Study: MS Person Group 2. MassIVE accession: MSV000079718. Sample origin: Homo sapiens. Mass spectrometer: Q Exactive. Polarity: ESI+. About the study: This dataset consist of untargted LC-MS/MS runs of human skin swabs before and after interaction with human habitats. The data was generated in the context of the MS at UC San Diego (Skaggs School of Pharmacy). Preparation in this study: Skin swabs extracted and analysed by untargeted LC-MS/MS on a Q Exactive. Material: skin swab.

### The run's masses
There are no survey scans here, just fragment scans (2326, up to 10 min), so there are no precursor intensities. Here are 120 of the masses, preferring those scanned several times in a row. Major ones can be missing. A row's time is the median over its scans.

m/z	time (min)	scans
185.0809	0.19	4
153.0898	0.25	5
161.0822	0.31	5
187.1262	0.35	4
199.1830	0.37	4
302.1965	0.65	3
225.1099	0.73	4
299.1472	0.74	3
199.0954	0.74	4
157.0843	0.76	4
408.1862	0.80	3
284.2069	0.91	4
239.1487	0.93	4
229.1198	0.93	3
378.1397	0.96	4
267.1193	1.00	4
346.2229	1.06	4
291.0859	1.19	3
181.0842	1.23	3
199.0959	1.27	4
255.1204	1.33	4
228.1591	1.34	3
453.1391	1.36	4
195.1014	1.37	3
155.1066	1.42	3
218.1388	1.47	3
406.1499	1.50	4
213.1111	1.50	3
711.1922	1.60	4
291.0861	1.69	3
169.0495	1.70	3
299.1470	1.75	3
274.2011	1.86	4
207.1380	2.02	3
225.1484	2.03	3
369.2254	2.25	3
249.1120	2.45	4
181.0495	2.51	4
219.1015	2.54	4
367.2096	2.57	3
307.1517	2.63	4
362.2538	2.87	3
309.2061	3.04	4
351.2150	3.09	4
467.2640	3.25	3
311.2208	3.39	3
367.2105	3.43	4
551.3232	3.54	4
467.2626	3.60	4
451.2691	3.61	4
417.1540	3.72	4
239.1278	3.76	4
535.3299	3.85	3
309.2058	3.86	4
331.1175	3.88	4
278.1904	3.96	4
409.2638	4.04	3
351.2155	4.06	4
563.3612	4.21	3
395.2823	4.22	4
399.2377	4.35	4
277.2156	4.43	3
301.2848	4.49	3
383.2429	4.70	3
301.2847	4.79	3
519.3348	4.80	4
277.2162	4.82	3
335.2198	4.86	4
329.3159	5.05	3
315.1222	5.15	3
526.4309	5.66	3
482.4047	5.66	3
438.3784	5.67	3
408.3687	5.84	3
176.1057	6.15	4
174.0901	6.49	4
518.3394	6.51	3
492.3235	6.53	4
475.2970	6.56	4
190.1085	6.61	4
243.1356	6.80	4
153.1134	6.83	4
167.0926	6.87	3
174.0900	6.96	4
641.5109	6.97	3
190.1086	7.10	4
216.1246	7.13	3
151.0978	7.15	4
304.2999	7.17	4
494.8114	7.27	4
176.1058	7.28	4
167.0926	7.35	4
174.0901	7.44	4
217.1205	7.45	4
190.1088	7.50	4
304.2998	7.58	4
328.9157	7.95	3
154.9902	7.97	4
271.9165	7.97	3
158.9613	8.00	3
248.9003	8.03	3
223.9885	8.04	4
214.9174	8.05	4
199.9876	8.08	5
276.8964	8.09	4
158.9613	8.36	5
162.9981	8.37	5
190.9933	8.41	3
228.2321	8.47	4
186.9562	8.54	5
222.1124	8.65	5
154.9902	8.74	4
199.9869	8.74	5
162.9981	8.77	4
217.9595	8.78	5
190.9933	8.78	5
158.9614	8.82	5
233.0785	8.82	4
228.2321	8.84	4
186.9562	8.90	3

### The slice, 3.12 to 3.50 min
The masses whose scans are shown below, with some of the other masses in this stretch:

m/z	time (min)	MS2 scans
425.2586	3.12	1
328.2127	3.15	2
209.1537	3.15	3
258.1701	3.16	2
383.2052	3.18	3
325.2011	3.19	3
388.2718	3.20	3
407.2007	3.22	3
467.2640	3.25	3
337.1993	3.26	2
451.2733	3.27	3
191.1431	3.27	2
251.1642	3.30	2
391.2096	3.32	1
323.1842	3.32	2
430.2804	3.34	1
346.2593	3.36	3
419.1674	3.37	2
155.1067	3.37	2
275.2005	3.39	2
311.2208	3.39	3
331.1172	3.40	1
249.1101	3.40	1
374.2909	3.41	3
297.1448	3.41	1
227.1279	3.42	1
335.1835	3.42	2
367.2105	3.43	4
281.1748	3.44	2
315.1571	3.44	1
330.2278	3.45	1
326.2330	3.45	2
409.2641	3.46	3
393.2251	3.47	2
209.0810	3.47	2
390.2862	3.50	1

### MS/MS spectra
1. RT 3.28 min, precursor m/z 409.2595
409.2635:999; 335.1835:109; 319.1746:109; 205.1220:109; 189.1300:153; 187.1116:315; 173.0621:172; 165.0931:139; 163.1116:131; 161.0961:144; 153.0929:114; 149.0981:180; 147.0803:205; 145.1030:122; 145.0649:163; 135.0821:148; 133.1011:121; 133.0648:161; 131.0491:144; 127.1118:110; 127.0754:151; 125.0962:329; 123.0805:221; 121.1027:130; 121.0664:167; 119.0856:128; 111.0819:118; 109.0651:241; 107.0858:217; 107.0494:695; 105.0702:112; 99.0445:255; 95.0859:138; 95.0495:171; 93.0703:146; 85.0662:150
Fragments with one fitting formula: 133.1011 C10H13+, 127.1118 C8H15O+, 127.0754 C7H11O2+, 119.0856 C9H11+, 109.0651 C7H9O+, 107.0858 C8H11+, 107.0494 C7H7O+, 105.0702 C8H9+, 99.0445 C5H7O2+, 95.0859 C7H11+, 95.0495 C6H7O+, 93.0703 C7H9+. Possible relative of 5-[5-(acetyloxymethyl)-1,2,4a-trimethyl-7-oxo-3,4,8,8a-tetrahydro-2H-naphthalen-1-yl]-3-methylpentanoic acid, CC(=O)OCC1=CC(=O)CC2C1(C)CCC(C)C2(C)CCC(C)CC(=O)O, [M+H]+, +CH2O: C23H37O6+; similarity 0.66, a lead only.

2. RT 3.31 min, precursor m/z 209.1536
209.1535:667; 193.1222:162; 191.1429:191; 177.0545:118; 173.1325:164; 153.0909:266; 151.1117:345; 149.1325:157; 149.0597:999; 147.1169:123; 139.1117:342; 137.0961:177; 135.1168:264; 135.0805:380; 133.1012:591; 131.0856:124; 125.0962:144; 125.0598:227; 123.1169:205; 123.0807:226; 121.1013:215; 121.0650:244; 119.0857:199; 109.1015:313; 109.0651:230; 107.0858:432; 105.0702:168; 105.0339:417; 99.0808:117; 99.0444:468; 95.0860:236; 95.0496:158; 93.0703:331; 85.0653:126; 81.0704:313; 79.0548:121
C13H21O2+; most likely C13H20O2 as [M+H]+. No structure assigned.
Peak formulas, by exact mass: 209.1535 = precursor | 193.1222 = C12H17O2+ (loss of CH4) | 191.1429 = C13H19O+ (loss of H2O) | 173.1325 = C13H17+ (loss of 2 H2O) | 153.0909 = C9H13O2+ (loss of C4H8) | 151.1117 = C10H15O+ (loss of C3H6O) | 149.1325 = C11H17+ (loss of C2H4O2) | 147.1169 = C11H15+ (loss of C2H6O2) | 139.1117 = C9H15O+ (loss of C4H6O) | 137.0961 = C9H13O+ (loss of C4H8O) | 135.1168 = C10H15+ (loss of C3H6O2) | 133.1012 = C10H13+ (loss of C3H8O2) | 131.0856 = C10H11+ | 125.0598 = C7H9O2+ (loss of C6H12) | 123.1169 = C9H15+ (loss of C4H6O2) | 121.0650 = C8H9O+ (loss of C5H12O) | 119.0857 = C9H11+ (loss of C4H10O2) | 109.1015 = C8H13+ | 109.0651 = C7H9O+ | 107.0858 = C8H11+ | 105.0702 = C8H9+ | 105.0339 = C7H5O+ | 99.0808 = C6H11O+ | 99.0444 = C5H7O2+ | 95.0860 = C7H11+ | 95.0496 = C6H7O+ | 93.0703 = C7H9+ | 85.0653 = C5H9O+ | 81.0704 = C6H9+ | 79.0548 = C6H7+
Candidates for C13H20O2 [M+H]+, with the chance of each: CC(=O)C=CC12OC1(C)CCCC2(C)C, p=5% | hydroxy-beta-ionone, CC(=O)C=CC1=C(C)CC(O)CC1(C)C, p=5% | other, p=90%

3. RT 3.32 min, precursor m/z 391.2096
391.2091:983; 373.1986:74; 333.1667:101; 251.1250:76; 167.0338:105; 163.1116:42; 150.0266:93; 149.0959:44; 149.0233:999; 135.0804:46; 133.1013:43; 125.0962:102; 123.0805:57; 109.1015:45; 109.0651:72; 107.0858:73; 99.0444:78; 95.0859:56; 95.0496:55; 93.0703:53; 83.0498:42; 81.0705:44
Fragments with one fitting formula: 109.0651 C7H9O+, 107.0858 C8H11+, 99.0444 C5H7O2+, 95.0859 C7H11+, 95.0496 C6H7O+, 93.0703 C7H9+. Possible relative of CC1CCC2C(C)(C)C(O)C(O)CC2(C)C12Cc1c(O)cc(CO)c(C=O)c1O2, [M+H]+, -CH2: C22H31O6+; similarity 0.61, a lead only.

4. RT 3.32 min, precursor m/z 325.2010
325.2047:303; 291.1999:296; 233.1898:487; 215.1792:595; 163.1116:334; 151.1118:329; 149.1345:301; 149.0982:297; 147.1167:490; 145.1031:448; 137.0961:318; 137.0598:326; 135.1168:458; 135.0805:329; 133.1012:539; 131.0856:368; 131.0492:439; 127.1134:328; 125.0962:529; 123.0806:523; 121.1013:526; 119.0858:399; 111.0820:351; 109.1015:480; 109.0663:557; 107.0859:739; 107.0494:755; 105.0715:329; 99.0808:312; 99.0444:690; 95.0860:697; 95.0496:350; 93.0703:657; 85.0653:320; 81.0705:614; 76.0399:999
C18H29O5+; most likely C18H28O5 as [M+H]+. No structure assigned.
Peak formulas, by exact mass: 325.2047 = precursor | 233.1898 = C16H25O+ (loss of C2H4O4) | 215.1792 = C16H23+ | 163.1116 = C11H15O+ | 151.1118 = C10H15O+ | 147.1167 = C11H15+ | 137.0961 = C9H13O+ | 137.0598 = C8H9O2+ | 135.1168 = C10H15+ | 133.1012 = C10H13+ | 131.0856 = C10H11+ | 131.0492 = C9H7O+ | 119.0858 = C9H11+ | 109.1015 = C8H13+ | 107.0859 = C8H11+ | 107.0494 = C7H7O+ | 99.0808 = C6H11O+ | 99.0444 = C5H7O2+ | 95.0860 = C7H11+ | 95.0496 = C6H7O+ | 93.0703 = C7H9+ | 85.0653 = C5H9O+ | 81.0705 = C6H9+
Candidates for C18H28O5 [M+H]+, with the chance of each: Hymeglusin, CC(=CC(=O)O)C=C(C)CC(C)CCCCC1OC(=O)C1CO, p=9% | CC12CC3OCCCC3OC1CC1OC3CCCOC3CC1O2, p=5% | other, p=86%

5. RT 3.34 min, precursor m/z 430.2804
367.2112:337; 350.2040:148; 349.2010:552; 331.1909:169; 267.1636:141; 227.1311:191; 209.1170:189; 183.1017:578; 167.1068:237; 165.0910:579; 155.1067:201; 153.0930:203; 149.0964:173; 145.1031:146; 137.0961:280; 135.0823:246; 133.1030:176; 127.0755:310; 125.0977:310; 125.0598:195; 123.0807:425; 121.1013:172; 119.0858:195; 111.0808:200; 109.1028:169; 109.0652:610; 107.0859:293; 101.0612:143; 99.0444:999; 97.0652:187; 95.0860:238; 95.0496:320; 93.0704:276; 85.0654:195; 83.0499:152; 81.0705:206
Formula candidates: C22H40NO7+ 0.70. Under C22H40NO7+: fragment formulas: 367.2112 C20H31O6+, 349.2010 C20H29O5+, 331.1909 C20H27O4+, 209.1170 C12H17O3+, 183.1017 C10H15O3+, 167.1068 C10H15O2+, 165.0910 C10H13O2+, 155.1067 C9H15O2+, 149.0964 C10H13O+, 137.0961 C9H13O+, 127.0755 C7H11O2+, 125.0598 C7H9O2+, 119.0858 C9H11+, 111.0808 C7H11O+, 109.0652 C7H9O+, 107.0859 C8H11+, 99.0444 C5H7O2+, 97.0652 C6H9O+, 95.0860 C7H11+, 95.0496 C6H7O+, 93.0704 C7H9+, 85.0654 C5H9O+, 83.0499 C5H7O+, 81.0705 C6H9+.

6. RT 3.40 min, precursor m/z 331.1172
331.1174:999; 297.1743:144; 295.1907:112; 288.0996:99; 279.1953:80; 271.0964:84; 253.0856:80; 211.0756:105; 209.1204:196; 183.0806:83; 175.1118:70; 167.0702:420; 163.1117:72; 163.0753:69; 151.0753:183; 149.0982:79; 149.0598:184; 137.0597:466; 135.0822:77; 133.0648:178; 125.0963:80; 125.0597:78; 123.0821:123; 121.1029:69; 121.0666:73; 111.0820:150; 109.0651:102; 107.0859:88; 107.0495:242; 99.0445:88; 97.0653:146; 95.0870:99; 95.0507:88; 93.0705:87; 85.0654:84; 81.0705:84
Ion formula probably C18H19O6+. This scan alone may not settle the call.
Peak formulas, by exact mass: 331.1174 = precursor | 288.0996 = C16H16O5+• | 271.0964 = C16H15O4+ (loss of C2H4O2) | 253.0856 = C16H13O3+ (loss of C2H6O3) | 211.0756 = C14H11O2+ | 183.0806 = C13H11O+ | 175.1118 = C12H15O+ | 167.0702 = C9H11O3+ | 163.1117 = C11H15O+ | 163.0753 = C10H11O2+ | 151.0753 = C9H11O2+ | 149.0598 = C9H9O2+ | 137.0597 = C8H9O2+ | 133.0648 = C9H9O+ | 125.0597 = C7H9O2+ | 109.0651 = C7H9O+ | 107.0859 = C8H11+ | 107.0495 = C7H7O+ | 99.0445 = C5H7O2+ | 97.0653 = C6H9O+ | 93.0705 = C7H9+ | 85.0654 = C5H9O+ | 81.0705 = C6H9+

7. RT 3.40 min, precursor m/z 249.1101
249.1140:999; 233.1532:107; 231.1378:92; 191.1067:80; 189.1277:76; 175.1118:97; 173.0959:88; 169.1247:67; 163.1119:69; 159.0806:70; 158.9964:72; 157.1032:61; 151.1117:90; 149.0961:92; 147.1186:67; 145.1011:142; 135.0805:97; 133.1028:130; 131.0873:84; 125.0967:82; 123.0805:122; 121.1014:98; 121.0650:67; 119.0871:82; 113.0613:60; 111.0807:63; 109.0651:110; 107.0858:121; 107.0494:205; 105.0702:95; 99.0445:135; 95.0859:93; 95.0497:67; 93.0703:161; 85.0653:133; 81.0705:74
Fragments with one fitting formula: 163.1119 C11H15O+, 145.1011 C11H13+, 121.0650 C8H9O+, 111.0807 C7H11O+, 109.0651 C7H9O+, 107.0858 C8H11+, 107.0494 C7H7O+, 105.0702 C8H9+, 99.0445 C5H7O2+, 95.0859 C7H11+, 95.0497 C6H7O+, 93.0703 C7H9+, 85.0653 C5H9O+, 81.0705 C6H9+. Formula candidates: C12H16F3O2+ 0.14.

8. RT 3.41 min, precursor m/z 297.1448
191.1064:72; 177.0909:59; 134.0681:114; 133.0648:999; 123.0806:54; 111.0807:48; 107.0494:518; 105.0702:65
Formula candidates: C14H21N2O5+ 0.72; C12H26O6P+ 0.26. Top candidate: [M+H]+ of C14H20N2O5. Under C14H21N2O5+: assigned ions: 191.1064 C12H15O2+, 177.0909 C11H13O2+, 133.0648 C9H9O+, 111.0807 C7H11O+, 107.0494 C7H7O+, 105.0702 C8H9+.

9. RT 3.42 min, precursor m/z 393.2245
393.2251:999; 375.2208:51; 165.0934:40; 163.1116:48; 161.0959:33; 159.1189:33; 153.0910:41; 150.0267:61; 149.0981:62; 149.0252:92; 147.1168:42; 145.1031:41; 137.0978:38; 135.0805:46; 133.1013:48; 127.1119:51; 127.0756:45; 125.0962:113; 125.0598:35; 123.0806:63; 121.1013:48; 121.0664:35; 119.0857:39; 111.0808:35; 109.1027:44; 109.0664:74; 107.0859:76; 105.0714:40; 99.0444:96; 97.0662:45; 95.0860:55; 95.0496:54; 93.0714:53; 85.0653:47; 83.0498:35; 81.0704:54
C20H34NaO6+; most likely C20H34O6 as [M+Na]+. No structure assigned. This scan alone may not settle the call.
Peak formulas, by exact mass: 393.2251 = precursor | 163.1116 = C11H15O+ | 161.0959 = C11H13O+ | 153.0910 = C9H13O2+ | 147.1168 = C11H15+ | 133.1013 = C10H13+ | 127.1119 = C8H15O+ | 127.0756 = C7H11O2+ | 125.0598 = C7H9O2+ | 119.0857 = C9H11+ | 111.0808 = C7H11O+ | 107.0859 = C8H11+ | 99.0444 = C5H7O2+ | 95.0860 = C7H11+ | 95.0496 = C6H7O+ | 85.0653 = C5H9O+ | 83.0498 = C5H7O+ | 81.0704 = C6H9+

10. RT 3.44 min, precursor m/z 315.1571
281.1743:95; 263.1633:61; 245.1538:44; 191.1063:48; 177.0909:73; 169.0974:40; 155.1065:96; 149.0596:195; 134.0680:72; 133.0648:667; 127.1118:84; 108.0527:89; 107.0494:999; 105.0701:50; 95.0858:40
[M+H]+ of C19H22O4; a weak lead is Platyphyllonol, O=C(CCc1ccc(O)cc1)CC(O)CCc1ccc(O)cc1 or something close to it.
Peak formulas, by exact mass: 245.1538 = C16H21O2+ (loss of C3H2O2) | 191.1063 = C12H15O2+ | 177.0909 = C11H13O2+ | 155.1065 = C9H15O2+ | 149.0596 = C9H9O2+ | 133.0648 = C9H9O+ | 127.1118 = C8H15O+ | 107.0494 = C7H7O+ | 105.0701 = C8H9+ | 95.0858 = C7H11+
Candidates for C19H22O4 [M+H]+, with the chance of each: Platyphyllonol, O=C(CCc1ccc(O)cc1)CC(O)CCc1ccc(O)cc1, p=38% | other, p=62%

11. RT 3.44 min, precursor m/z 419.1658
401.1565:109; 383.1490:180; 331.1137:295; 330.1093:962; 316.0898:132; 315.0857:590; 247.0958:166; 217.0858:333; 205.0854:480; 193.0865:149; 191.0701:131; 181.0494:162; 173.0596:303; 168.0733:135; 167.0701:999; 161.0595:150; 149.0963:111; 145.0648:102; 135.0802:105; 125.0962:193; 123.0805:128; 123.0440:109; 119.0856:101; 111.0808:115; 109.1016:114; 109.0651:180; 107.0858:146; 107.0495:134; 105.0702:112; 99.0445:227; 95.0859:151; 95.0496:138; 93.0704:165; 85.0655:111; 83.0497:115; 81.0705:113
Precursor loses H2O to 401.1565. Fragments with one fitting formula: 149.0963 C10H13O+, 119.0856 C9H11+, 111.0808 C7H11O+, 109.1016 C8H13+, 109.0651 C7H9O+, 107.0858 C8H11+, 107.0495 C7H7O+, 105.0702 C8H9+, 99.0445 C5H7O2+, 95.0859 C7H11+, 95.0496 C6H7O+, 93.0704 C7H9+, 85.0655 C5H9O+, 83.0497 C5H7O+, 81.0705 C6H9+. Formula candidates: C20H28NaO8+ 0.09.

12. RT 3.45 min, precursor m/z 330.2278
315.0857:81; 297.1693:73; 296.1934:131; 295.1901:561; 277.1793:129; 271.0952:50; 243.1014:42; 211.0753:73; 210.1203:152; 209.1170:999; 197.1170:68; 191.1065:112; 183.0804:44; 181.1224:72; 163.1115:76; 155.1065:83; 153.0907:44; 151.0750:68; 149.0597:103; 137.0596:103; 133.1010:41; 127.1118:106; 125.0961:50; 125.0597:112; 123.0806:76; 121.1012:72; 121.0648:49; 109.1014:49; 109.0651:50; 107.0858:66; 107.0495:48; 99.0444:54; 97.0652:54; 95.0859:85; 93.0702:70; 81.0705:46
C17H32NO5+; most likely C17H28O5 as [M+NH4]+. No structure assigned. Much of the strong signal is not assigned to this ion.

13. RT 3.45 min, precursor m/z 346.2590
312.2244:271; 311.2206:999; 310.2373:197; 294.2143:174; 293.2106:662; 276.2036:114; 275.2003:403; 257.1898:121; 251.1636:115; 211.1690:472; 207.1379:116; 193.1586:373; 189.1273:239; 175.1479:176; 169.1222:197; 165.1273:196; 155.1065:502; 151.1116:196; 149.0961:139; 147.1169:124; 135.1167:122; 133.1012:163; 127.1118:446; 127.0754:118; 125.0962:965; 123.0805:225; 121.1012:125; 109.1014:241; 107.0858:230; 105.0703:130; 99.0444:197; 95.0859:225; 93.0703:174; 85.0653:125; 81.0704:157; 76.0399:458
Ion formula C18H36NO5+; adduct and structure open.
Peak formulas, by exact mass: 310.2373 = C18H32NO3+ (loss of 2 H2O) | 293.2106 = C18H29O3+ (loss of 2 H2O + NH3) | 275.2003 = C18H27O2+ | 257.1898 = C18H25O+ | 251.1636 = C15H23O3+ | 211.1690 = C13H23O2+ | 189.1273 = C13H17O+ | 175.1479 = C13H19+ | 169.1222 = C10H17O2+ | 165.1273 = C11H17O+ | 155.1065 = C9H15O2+ | 151.1116 = C10H15O+ | 149.0961 = C10H13O+ | 147.1169 = C11H15+ | 135.1167 = C10H15+ | 133.1012 = C10H13+ | 127.1118 = C8H15O+ | 127.0754 = C7H11O2+ | 109.1014 = C8H13+ | 107.0858 = C8H11+ | 105.0703 = C8H9+ | 99.0444 = C5H7O2+ | 95.0859 = C7H11+ | 93.0703 = C7H9+ | 85.0653 = C5H9O+ | 81.0704 = C6H9+

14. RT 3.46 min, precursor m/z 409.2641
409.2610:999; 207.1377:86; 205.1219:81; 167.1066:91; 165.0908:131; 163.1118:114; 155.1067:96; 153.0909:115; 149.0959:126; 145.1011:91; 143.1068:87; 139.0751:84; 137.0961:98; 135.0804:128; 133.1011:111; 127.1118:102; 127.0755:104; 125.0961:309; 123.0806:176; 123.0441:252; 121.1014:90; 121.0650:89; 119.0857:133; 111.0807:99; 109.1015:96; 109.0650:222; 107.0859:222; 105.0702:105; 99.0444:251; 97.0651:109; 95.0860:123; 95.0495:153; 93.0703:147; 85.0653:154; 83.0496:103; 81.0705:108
Fragments with one fitting formula: 163.1118 C11H15O+, 145.1011 C11H13+, 143.1068 C8H15O2+, 137.0961 C9H13O+, 133.1011 C10H13+, 127.1118 C8H15O+, 127.0755 C7H11O2+, 123.0441 C7H7O2+, 121.0650 C8H9O+, 119.0857 C9H11+, 111.0807 C7H11O+, 109.1015 C8H13+, 109.0650 C7H9O+, 107.0859 C8H11+, 105.0702 C8H9+, 99.0444 C5H7O2+, 97.0651 C6H9O+, 95.0860 C7H11+, 95.0495 C6H7O+, 93.0703 C7H9+, 85.0653 C5H9O+, 83.0496 C5H7O+, 81.0705 C6H9+.

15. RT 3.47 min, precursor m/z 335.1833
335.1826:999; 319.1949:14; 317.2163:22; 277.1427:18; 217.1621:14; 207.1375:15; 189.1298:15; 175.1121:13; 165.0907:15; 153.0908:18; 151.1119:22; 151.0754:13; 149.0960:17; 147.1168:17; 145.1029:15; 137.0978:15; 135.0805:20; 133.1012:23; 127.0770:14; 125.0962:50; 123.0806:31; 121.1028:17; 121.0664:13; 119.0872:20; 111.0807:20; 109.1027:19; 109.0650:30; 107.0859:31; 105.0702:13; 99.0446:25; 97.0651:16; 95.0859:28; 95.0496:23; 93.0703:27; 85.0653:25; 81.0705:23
Elutes with scan 12, and together they fit one molecule, C17H28O5, as [M+NH4]+ there and [M+Na]+ here. The ion is then C17H28NaO5+.
Peak formulas, by exact mass: 335.1826 = precursor | 207.1375 = C13H19O2+ | 175.1121 = C12H15O+ | 165.0907 = C10H13O2+ | 153.0908 = C9H13O2+ | 151.1119 = C10H15O+ | 151.0754 = C9H11O2+ | 149.0960 = C10H13O+ | 147.1168 = C11H15+ | 133.1012 = C10H13+ | 111.0807 = C7H11O+ | 109.0650 = C7H9O+ | 107.0859 = C8H11+ | 105.0702 = C8H9+ | 99.0446 = C5H7O2+ | 97.0651 = C6H9O+ | 95.0859 = C7H11+ | 95.0496 = C6H7O+ | 93.0703 = C7H9+ | 85.0653 = C5H9O+ | 81.0705 = C6H9+

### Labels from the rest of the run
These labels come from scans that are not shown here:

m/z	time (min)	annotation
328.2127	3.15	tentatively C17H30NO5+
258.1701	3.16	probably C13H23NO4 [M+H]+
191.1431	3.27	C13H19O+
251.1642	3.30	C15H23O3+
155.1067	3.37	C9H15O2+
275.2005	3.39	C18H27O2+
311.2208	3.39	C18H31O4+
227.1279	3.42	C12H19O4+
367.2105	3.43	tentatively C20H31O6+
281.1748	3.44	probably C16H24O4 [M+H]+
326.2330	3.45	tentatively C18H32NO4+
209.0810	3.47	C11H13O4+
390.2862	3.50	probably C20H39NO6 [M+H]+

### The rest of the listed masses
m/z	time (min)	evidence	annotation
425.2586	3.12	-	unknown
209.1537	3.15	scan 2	probably C13H20O2 [M+H]+
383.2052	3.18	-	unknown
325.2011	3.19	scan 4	probably C18H28O5 [M+H]+
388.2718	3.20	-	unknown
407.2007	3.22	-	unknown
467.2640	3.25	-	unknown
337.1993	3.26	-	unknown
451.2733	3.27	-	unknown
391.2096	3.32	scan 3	unknown
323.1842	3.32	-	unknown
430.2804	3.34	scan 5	unknown
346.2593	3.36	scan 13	C18H36NO5+
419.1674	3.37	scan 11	unknown
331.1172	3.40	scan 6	tentatively C18H19O6+
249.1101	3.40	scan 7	unknown
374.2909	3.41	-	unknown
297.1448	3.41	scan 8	unknown
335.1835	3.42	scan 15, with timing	probably [M+Na]+ of the molecule that gives 330.2278 (C17H28O5)
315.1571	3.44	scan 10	tentatively Platyphyllonol or an isomer, C19H22O4 [M+H]+
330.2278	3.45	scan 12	probably C17H28O5 [M+NH4]+ (the spectrum may be mixed)
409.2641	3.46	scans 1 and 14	unknown
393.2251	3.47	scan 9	probably C20H34O6 [M+Na]+

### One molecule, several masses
- At 3.45 min, 2 masses probably come from one molecule, C17H28O5: 330.2278 [M+NH4]+ and 335.1835 [M+Na]+.